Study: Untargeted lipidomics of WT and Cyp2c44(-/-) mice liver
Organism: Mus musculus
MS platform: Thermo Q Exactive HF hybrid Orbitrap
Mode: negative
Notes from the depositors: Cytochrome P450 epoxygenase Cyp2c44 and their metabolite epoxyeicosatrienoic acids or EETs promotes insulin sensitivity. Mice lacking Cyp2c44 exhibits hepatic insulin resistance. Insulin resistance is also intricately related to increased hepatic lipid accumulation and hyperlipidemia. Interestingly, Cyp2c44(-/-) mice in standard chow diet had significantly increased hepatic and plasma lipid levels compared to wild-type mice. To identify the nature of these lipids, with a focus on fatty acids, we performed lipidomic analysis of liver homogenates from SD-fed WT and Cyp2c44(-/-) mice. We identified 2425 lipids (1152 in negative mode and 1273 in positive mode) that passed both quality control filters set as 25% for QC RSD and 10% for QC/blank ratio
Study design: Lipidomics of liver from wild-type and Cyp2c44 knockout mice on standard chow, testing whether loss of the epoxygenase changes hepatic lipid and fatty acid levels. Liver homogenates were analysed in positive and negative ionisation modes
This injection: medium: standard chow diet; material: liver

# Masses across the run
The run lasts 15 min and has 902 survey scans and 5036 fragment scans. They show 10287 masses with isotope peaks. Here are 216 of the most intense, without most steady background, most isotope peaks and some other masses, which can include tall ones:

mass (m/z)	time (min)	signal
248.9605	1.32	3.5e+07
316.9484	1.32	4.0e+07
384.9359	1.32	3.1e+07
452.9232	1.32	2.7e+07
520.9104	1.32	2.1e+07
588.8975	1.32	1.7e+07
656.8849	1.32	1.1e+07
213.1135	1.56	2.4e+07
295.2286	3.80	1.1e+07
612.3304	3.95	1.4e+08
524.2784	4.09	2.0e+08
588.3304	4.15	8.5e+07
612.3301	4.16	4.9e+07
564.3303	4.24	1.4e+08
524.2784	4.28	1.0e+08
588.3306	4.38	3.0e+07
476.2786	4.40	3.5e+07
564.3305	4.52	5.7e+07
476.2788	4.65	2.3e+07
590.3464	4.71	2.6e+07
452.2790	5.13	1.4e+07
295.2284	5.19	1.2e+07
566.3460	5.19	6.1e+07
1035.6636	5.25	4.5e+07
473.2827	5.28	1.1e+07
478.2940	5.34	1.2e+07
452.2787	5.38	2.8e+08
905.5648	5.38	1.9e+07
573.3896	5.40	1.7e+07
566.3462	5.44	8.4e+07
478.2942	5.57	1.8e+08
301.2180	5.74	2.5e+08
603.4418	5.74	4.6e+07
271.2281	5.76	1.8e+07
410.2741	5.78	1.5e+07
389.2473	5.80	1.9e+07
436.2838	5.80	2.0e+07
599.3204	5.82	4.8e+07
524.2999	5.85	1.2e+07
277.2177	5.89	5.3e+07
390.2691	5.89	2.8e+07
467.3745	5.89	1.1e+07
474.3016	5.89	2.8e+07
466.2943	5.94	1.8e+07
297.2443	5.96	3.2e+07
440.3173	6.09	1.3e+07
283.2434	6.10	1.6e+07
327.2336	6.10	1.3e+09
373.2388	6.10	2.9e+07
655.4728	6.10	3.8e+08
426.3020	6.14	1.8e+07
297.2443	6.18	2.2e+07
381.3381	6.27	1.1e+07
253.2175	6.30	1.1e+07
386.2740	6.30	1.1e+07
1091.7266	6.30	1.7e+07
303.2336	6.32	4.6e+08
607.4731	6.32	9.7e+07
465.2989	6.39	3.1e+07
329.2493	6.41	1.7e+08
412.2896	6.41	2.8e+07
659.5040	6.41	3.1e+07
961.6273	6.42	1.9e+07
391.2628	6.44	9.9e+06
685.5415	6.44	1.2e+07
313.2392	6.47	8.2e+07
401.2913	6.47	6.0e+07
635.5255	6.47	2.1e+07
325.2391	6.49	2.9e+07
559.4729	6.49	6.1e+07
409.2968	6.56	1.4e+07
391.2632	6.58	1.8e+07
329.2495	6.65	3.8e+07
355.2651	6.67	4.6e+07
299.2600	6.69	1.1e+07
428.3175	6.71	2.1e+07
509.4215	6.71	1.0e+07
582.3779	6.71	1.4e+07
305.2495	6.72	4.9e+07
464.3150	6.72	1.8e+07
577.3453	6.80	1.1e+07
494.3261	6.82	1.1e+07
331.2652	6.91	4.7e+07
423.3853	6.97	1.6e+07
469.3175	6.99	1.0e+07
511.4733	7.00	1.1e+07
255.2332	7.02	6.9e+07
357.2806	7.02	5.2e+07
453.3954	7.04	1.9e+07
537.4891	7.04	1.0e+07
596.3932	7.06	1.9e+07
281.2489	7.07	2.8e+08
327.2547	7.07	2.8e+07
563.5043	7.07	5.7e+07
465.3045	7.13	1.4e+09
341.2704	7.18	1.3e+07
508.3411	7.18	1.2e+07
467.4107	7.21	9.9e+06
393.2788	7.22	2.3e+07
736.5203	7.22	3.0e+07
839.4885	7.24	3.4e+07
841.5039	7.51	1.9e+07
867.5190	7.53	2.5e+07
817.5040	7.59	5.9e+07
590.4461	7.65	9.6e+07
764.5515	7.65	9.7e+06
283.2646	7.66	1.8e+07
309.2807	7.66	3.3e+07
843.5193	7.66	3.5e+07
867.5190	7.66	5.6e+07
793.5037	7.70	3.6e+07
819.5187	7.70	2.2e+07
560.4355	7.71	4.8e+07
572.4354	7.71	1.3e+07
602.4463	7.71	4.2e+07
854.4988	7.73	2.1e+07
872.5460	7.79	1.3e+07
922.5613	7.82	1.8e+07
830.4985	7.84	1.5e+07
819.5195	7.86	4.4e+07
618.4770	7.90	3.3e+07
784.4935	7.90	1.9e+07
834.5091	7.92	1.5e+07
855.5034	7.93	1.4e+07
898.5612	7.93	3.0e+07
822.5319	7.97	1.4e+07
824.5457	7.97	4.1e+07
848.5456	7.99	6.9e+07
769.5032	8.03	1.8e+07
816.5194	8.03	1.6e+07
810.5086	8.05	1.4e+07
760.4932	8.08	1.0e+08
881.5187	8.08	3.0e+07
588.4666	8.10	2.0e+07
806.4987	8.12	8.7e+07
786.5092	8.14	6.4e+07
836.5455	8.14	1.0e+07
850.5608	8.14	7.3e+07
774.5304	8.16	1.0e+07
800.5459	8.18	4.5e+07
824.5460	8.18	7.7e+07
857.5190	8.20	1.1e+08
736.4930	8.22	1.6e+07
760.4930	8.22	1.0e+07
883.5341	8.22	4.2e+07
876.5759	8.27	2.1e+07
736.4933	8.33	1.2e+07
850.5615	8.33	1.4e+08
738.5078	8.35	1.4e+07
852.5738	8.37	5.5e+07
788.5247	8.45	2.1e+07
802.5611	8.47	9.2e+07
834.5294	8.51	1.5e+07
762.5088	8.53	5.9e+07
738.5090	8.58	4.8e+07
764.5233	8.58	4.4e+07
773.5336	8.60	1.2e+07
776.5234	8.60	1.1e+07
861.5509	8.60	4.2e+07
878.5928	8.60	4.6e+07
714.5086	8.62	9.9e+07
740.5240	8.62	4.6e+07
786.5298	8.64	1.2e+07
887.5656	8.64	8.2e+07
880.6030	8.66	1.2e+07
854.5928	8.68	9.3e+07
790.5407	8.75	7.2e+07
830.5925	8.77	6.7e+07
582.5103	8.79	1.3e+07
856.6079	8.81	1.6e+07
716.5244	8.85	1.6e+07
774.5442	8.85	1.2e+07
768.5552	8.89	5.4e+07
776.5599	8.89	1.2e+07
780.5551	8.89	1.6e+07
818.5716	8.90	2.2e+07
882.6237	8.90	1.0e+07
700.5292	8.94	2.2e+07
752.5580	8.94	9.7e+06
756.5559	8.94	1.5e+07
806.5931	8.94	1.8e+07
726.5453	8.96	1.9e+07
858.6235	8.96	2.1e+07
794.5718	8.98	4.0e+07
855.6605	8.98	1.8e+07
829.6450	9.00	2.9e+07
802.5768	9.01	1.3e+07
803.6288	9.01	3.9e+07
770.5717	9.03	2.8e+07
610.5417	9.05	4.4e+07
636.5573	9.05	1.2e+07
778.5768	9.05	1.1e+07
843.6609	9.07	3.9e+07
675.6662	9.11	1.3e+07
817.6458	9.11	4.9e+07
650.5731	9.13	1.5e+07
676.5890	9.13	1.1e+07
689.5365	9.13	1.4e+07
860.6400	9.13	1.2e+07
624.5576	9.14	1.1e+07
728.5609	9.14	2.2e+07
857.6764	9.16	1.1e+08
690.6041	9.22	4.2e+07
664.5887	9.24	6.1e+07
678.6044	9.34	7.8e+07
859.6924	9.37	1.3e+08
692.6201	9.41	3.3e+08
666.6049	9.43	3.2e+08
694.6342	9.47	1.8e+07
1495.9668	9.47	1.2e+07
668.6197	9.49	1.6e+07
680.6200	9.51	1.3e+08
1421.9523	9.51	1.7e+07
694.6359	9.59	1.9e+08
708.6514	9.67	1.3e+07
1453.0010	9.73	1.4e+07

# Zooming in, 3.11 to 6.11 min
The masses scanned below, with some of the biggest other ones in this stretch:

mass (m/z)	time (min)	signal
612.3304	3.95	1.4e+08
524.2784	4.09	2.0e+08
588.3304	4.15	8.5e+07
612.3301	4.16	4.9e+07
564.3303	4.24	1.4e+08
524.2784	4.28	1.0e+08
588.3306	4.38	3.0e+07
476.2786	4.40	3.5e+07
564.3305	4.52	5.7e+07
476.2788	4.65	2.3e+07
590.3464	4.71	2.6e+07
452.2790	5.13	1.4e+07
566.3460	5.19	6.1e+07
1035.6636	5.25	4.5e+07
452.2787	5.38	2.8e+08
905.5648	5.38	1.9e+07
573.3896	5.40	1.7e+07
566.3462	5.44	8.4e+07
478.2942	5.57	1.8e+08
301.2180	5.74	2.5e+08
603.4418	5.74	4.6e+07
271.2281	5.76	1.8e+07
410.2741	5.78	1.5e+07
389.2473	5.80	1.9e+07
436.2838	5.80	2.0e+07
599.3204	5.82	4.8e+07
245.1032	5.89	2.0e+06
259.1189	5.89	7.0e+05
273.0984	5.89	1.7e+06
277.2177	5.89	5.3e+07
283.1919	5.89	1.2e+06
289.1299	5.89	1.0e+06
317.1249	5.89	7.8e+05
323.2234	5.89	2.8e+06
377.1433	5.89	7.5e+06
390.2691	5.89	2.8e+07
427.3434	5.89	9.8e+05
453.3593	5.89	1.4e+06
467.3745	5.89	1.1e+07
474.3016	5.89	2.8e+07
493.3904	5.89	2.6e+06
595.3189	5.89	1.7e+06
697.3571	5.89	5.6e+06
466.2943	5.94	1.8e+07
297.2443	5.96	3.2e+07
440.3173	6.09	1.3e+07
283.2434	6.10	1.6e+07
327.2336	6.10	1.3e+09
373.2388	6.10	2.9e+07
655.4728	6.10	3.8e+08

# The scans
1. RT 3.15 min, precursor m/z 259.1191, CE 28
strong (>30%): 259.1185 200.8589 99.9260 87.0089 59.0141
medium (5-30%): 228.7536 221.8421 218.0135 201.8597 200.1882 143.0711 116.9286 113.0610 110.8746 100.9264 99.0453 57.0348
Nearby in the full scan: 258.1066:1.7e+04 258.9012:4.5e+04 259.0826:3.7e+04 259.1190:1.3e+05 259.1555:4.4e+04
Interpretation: Tentative composition C12H19O6-. The call may need more than this one scan. The spectrum may be mixed.

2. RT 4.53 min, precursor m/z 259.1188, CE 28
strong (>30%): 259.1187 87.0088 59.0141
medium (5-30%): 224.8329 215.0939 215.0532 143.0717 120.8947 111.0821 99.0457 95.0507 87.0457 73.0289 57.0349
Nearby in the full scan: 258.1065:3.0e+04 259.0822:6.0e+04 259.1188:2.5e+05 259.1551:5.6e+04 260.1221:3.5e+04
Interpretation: The ion is C12H19O6-. Estimated probability 1.00.
Peak assignments: 57.0349 C3H5O- | 59.0141 C2H3O2- | 73.0289 C3H5O2- (C9H14O4 lost) | 87.0088 C3H3O3- (C9H16O3 lost) | 87.0457 C4H7O2- (C8H12O4 lost) | 95.0507 C6H7O- (C6H12O5 lost) | 99.0457 C5H7O2- (C7H12O4 lost) | 111.0821 C7H11O- (C5H8O5 lost) | 143.0717 C7H11O3- (C5H8O3 lost) | 259.1187 C12H19O6- precursor

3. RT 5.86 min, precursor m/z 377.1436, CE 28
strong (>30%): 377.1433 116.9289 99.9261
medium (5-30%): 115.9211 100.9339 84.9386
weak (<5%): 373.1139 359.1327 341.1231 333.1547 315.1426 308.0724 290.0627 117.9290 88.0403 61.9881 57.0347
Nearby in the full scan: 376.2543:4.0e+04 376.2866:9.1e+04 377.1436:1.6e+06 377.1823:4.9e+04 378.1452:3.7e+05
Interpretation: Probably not a sample metabolite as such: iron adduct ion, FeC16H32NO3Cl-. Estimated probability 0.59.

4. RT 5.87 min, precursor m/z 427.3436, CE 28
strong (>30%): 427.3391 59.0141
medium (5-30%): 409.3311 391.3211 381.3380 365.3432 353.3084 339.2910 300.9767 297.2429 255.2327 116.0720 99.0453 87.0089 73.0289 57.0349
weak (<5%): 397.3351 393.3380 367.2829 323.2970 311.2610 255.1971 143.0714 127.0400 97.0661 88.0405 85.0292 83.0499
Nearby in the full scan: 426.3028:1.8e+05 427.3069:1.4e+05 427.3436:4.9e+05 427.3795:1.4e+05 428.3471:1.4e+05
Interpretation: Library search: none. No formula scored well. Losses from the precursor: CH2O2 to 381.3380. Fragments with one fitting formula: 143.0714 C7H11O3-, 116.0720 C5H10NO2-, 99.0453 C5H7O2-, 97.0661 C6H9O-, 88.0405 C3H6NO2-, 87.0089 C3H3O3-, 85.0292 C4H5O2-, 73.0289 C3H5O2-, 59.0141 C2H3O2-, 57.0349 C3H5O-. The spectrum may be mixed.

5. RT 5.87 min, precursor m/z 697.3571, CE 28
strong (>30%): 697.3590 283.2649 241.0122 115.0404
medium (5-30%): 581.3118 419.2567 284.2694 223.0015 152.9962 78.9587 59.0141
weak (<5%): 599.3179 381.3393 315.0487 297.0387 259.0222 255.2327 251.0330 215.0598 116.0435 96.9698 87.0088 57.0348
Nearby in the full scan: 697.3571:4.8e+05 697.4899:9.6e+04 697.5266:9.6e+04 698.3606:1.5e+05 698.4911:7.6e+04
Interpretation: Tentatively the lipid PI 23:1;O (C32H59O14P, [M-H]-). Estimated probability 0.89.
Peak assignments: 59.0141 C2H3O2- | 78.9587 O3P- | 115.0404 C5H7O3- | 152.9962 C3H6O5P- | 223.0015 C6H8O7P- | 241.0122 C6H10O8P- | 259.0222 C6H12O9P- | 283.2649 C18H35O2- | 315.0487 C9H16O10P- | 419.2567 C21H40O6P- | 581.3118 C27H50O11P- (C5H8O3 lost) | 697.3590 C32H58O14P- precursor

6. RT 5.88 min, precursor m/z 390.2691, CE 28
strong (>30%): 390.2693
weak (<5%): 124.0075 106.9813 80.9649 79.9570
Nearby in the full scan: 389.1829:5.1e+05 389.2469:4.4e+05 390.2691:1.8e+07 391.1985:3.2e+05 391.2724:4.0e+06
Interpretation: Tentatively Tau-C18:0, CCCCCCCCCCCCCCCCCC(=O)NCCS(=O)(=O)O or a related isomer (C20H41NO4S, [M-H]-). Estimated probability 0.60.
Peak assignments: 80.9649 HO3S- | 106.9813 C2H3O3S- | 124.0075 C2H6NO3S- | 390.2693 C20H40NO4S- precursor

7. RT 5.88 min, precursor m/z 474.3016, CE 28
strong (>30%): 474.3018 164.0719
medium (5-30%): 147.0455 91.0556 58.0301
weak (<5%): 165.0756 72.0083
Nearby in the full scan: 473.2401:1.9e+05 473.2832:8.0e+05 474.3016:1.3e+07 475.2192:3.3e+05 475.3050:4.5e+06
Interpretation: Likely the lipid FA 22:6 amide of phenylalanine (C31H41NO3, [M-H]-). Estimated probability 0.88.
Peak assignments: 58.0301 C2H4NO- | 91.0556 C7H7- | 147.0455 C9H7O2- | 164.0719 C9H10NO2- | 474.3018 C31H40NO3- precursor

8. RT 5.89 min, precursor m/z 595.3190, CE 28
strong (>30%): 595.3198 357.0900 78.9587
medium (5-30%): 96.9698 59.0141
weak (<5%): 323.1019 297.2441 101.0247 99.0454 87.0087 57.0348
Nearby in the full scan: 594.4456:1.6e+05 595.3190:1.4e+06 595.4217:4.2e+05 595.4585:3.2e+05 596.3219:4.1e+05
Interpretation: Tentatively hexadecanoyl-4'-phosphopantetheine, CCCCCCCCCCCCCCCC(=O)SCCNC(=O)CCNC(=O)C(O)C(C)(C)COP(=O)(O)O or a related isomer (C27H53N2O8PS, [M-H]-). Estimated probability 0.51.
Peak assignments: 59.0141 C2H3O2- | 78.9587 O3P- | 96.9698 H2O4P- | 357.0900 C11H22N2O7PS- | 595.3198 C27H52N2O8PS- precursor

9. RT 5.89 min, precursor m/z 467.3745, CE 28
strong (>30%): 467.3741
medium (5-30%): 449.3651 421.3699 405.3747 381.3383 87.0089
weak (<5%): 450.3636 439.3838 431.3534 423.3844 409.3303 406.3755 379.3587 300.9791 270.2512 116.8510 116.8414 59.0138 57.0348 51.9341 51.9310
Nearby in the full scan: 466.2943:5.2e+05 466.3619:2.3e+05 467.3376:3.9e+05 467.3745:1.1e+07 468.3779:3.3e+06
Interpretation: The ion is C28H51O5-. Estimated probability 0.99.
Peak assignments: 57.0348 C3H5O- | 59.0138 C2H3O2- | 87.0089 C3H3O3- | 379.3587 C25H47O2- (C3H4O3 lost) | 381.3383 C24H45O3- (C4H6O2 lost) | 405.3747 C27H49O2- (CH2O3 lost) | 421.3699 C27H49O3- (CH2O2 lost) | 423.3844 C27H51O3- (CO2 lost) | 431.3534 C28H47O3- (2 H2O lost) | 449.3651 C28H49O4- (H2O lost) | 467.3741 C28H51O5- precursor

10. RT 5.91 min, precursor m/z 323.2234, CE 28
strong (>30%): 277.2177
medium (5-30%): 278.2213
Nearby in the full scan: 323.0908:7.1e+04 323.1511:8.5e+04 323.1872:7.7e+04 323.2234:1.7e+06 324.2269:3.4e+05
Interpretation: The ion is C19H31O4-. Estimated probability 0.99.
Peak assignments: 277.2177 C18H29O2- (CH2O2 lost)

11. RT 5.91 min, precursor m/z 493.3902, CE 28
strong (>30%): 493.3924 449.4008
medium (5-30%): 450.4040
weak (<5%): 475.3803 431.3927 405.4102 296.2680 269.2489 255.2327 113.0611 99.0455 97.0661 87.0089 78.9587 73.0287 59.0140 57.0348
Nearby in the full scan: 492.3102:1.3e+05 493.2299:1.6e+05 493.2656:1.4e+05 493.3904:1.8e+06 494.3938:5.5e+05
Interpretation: The ion is C30H53O5-. Estimated probability 0.99.
Peak assignments: 57.0348 C3H5O- | 73.0287 C3H5O2- | 269.2489 C17H33O2- | 449.4008 C29H53O3- (CO2 lost) | 475.3803 C30H51O4- (H2O lost) | 493.3924 C30H53O5- precursor

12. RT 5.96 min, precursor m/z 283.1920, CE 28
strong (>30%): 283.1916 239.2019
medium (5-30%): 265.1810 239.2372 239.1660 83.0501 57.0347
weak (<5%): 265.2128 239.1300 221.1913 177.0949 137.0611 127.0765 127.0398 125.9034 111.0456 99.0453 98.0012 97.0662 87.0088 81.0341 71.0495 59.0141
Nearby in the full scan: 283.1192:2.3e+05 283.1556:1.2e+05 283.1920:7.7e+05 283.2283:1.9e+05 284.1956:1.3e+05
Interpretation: Likely formula C16H28O4 ([M-H]-, ion C16H27O4-). Estimated probability 0.89.
Peak assignments: 57.0347 C3H5O- | 59.0141 C2H3O2- | 71.0495 C4H7O- | 81.0341 C5H5O- | 83.0501 C5H7O- | 87.0088 C3H3O3- (C13H24O lost) | 97.0662 C6H9O- (C10H18O3 lost) | 99.0453 C5H7O2- (C11H20O2 lost) | 127.0398 C6H7O3- (C10H20O lost) | 137.0611 C8H9O2- (C8H18O2 lost) | 221.1913 C15H25O- (CH2O3 lost) | 239.1300 C13H19O4- (C3H8 lost) | 239.1660 C14H23O3- (C2H4O lost) | 239.2019 C15H27O2- (CO2 lost) | 265.1810 C16H25O3- (H2O lost) | 283.1916 C16H27O4- precursor

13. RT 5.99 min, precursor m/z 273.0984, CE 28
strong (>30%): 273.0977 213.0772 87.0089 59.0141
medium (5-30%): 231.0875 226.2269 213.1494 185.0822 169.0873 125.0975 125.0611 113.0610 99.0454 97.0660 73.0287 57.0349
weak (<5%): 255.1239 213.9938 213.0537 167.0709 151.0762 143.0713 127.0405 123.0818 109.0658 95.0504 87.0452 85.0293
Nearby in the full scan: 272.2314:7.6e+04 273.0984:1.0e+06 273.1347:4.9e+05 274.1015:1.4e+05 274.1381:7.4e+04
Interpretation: The ion is C12H17O7-. Estimated probability 0.99.
Peak assignments: 57.0349 C3H5O- | 59.0141 C2H3O2- | 73.0287 C3H5O2- | 87.0089 C3H3O3- (C9H14O4 lost) | 97.0660 C6H9O- (C6H8O6 lost) | 99.0454 C5H7O2- (C7H10O5 lost) | 109.0658 C7H9O- (C5H8O6 lost) | 113.0610 C6H9O2- (C6H8O5 lost) | 123.0818 C8H11O- (C4H6O6 lost) | 125.0611 C7H9O2- (C5H8O5 lost) | 125.0975 C8H13O- (C4H4O6 lost) | 127.0405 C6H7O3- (C6H10O4 lost) | 143.0713 C7H11O3- (C5H6O4 lost) | 169.0873 C9H13O3- (C3H4O4 lost) | 185.0822 C9H13O4- (C3H4O3 lost) | 213.0772 C10H13O5- (C2H4O2 lost) | 231.0875 C10H15O6- (C2H2O lost) | 273.0977 C12H17O7- precursor

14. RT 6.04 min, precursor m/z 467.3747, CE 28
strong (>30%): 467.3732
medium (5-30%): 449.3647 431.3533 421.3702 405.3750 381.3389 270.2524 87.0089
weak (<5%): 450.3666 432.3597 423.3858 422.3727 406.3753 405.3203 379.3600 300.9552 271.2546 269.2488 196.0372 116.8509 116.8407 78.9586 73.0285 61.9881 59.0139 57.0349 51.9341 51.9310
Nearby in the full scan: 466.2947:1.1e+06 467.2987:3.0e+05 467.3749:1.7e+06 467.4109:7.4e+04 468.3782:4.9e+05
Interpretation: The ion is C28H51O5-. Estimated probability 0.99.
Peak assignments: 57.0349 C3H5O- | 59.0139 C2H3O2- | 87.0089 C3H3O3- | 269.2488 C17H33O2- (C11H18O3 lost) | 379.3600 C25H47O2- (C3H4O3 lost) | 381.3389 C24H45O3- (C4H6O2 lost) | 405.3750 C27H49O2- (CH2O3 lost) | 421.3702 C27H49O3- (CH2O2 lost) | 423.3858 C27H51O3- (CO2 lost) | 431.3533 C28H47O3- (2 H2O lost) | 449.3647 C28H49O4- (H2O lost) | 467.3732 C28H51O5- precursor

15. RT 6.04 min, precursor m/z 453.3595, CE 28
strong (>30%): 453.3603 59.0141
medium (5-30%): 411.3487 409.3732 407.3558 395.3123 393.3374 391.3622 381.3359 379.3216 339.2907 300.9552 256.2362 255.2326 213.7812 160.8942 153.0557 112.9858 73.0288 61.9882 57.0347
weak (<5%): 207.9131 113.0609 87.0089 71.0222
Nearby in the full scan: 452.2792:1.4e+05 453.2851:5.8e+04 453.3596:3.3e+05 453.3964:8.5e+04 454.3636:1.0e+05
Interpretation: Tentative composition C27H49O5-. A better scan would help confirm this. Estimated probability 0.76.
Peak assignments: 57.0347 C3H5O- | 59.0141 C2H3O2- | 73.0288 C3H5O2- | 87.0089 C3H3O3- | 113.0609 C6H9O2- | 153.0557 C8H9O3- | 255.2326 C16H31O2- (C11H18O3 lost) | 339.2907 C21H39O3- (C6H10O2 lost) | 379.3216 C24H43O3- (C3H6O2 lost) | 393.3374 C25H45O3- (C2H4O2 lost) | 411.3487 C25H47O4- (C2H2O lost) | 453.3603 C27H49O5- precursor

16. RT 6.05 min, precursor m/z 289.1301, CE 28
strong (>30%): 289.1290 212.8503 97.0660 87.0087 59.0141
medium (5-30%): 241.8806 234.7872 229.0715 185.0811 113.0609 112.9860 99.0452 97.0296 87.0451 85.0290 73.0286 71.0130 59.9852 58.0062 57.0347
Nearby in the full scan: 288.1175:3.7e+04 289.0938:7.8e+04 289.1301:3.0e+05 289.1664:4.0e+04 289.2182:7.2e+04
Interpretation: Tentative composition C13H21O7-. Estimated probability 0.73.
Peak assignments: 57.0347 C3H5O- | 59.0141 C2H3O2- | 71.0130 C3H3O2- | 85.0290 C4H5O2- | 87.0087 C3H3O3- | 87.0451 C4H7O2- | 97.0296 C5H5O2- (C8H16O5 lost) | 97.0660 C6H9O- (C7H12O6 lost) | 99.0452 C5H7O2- (C8H14O5 lost) | 113.0609 C6H9O2- (C7H12O5 lost) | 229.0715 C10H13O6- (C3H8O lost) | 289.1290 C13H21O7- precursor

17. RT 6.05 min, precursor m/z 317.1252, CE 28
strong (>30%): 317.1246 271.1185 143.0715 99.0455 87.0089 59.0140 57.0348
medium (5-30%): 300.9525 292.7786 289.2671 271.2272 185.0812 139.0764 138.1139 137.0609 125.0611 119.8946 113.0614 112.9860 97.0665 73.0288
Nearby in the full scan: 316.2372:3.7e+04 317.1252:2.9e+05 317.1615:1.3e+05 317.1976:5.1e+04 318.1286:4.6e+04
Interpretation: The ion is C14H21O8-. Estimated probability 0.94.
Peak assignments: 57.0348 C3H5O- | 59.0140 C2H3O2- | 73.0288 C3H5O2- | 87.0089 C3H3O3- | 97.0665 C6H9O- | 99.0455 C5H7O2- | 113.0614 C6H9O2- | 125.0611 C7H9O2- (C7H12O6 lost) | 137.0609 C8H9O2- (C6H12O6 lost) | 139.0764 C8H11O2- (C6H10O6 lost) | 143.0715 C7H11O3- (C7H10O5 lost) | 185.0812 C9H13O4- (C5H8O4 lost) | 271.1185 C13H19O6- (CH2O2 lost) | 317.1246 C14H21O8- precursor

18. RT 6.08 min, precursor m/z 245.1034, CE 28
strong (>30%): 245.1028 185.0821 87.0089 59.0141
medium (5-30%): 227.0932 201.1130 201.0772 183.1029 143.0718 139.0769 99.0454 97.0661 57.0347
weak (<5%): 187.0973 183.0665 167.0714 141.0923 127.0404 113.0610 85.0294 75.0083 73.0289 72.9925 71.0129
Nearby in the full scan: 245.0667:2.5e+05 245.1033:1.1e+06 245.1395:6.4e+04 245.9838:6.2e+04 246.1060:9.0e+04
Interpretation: The ion is C11H17O6-. Estimated probability 1.00.
Peak assignments: 57.0347 C3H5O- (C8H12O5 lost) | 59.0141 C2H3O2- (C9H14O4 lost) | 73.0289 C3H5O2- (C8H12O4 lost) | 87.0089 C3H3O3- (C8H14O3 lost) | 97.0661 C6H9O- (C5H8O5 lost) | 99.0454 C5H7O2- (C6H10O4 lost) | 113.0610 C6H9O2- (C5H8O4 lost) | 139.0769 C8H11O2- (C3H6O4 lost) | 143.0718 C7H11O3- (C4H6O3 lost) | 183.1029 C10H15O3- (CH2O3 lost) | 185.0821 C9H13O4- (C2H4O2 lost) | 201.0772 C9H13O5- (C2H4O lost) | 201.1130 C10H17O4- (CO2 lost) | 227.0932 C11H15O5- (H2O lost) | 245.1028 C11H17O6- precursor

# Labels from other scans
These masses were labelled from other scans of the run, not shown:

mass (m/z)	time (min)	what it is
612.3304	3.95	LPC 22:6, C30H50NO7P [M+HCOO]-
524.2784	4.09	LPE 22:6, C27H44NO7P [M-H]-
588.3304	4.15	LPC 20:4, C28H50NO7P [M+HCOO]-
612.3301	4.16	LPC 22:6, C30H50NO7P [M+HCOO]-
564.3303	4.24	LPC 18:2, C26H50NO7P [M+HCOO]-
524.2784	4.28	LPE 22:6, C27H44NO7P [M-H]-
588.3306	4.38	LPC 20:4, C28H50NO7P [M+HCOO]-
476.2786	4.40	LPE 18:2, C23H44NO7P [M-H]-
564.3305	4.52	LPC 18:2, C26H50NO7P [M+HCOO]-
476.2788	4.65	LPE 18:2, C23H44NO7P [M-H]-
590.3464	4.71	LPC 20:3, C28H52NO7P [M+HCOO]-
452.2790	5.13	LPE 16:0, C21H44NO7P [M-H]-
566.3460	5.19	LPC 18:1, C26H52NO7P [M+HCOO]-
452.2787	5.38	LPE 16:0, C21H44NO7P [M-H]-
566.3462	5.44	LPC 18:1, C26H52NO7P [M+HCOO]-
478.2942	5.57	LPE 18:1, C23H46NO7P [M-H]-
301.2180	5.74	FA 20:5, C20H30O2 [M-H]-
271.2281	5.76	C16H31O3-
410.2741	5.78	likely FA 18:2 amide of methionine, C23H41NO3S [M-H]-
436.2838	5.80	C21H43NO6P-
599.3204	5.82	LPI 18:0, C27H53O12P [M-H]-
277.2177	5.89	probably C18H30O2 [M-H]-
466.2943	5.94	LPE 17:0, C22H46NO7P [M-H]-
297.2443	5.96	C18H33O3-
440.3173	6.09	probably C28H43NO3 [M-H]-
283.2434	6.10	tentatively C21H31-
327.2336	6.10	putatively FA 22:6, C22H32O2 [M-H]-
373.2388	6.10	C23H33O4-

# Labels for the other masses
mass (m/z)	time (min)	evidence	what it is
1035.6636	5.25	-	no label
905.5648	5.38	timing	probably [2M-H]- of the molecule that gives 452.2787 (LPE 16:0)
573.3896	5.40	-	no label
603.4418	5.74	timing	probably [2M-H]- of the molecule that gives 301.2180 (FA 20:5)
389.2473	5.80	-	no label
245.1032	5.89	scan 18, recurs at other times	C11H17O6- (perhaps background, or a peak's tail)
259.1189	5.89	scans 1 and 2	tentatively C12H19O6- (the spectrum may be mixed)
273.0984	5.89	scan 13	C12H17O7-
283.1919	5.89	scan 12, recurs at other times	probably C16H28O4 [M-H]- (perhaps background, or a peak's tail)
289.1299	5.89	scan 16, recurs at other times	tentatively C13H21O7- (perhaps background, or a peak's tail)
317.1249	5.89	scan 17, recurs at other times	C14H21O8- (perhaps background, or a peak's tail)
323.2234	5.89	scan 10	C19H31O4-
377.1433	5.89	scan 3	probably an iron adduct ion
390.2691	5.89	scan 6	tentatively Tau-C18:0 or an isomer, C20H41NO4S [M-H]-
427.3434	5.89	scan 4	no label
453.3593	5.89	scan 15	tentatively C27H49O5-
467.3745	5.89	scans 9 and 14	C28H51O5-
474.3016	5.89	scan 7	likely FA 22:6 amide of phenylalanine, C31H41NO3 [M-H]-
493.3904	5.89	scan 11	C30H53O5-
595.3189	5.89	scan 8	tentatively hexadecanoyl-4'-phosphopantetheine or an isomer, C27H53N2O8PS [M-H]-
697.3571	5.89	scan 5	tentatively PI 23:1;O, C32H59O14P [M-H]-
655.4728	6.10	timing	probably [2M-H]- of the molecule that gives 327.2336 (putatively FA 22:6)

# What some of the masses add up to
- At 5.38 min, 2 masses probably come from one molecule, LPE 16:0 (C21H44NO7P): 452.2787 [M-H]- and 905.5648 [2M-H]-.
- At 5.74 min, 2 masses probably come from one molecule, FA 20:5 (C20H30O2): 301.2180 [M-H]- and 603.4418 [2M-H]-.
- At 6.10 min, 2 masses probably come from one molecule, putatively FA 22:6 (C22H32O2): 327.2336 [M-H]- and 655.4728 [2M-H]-.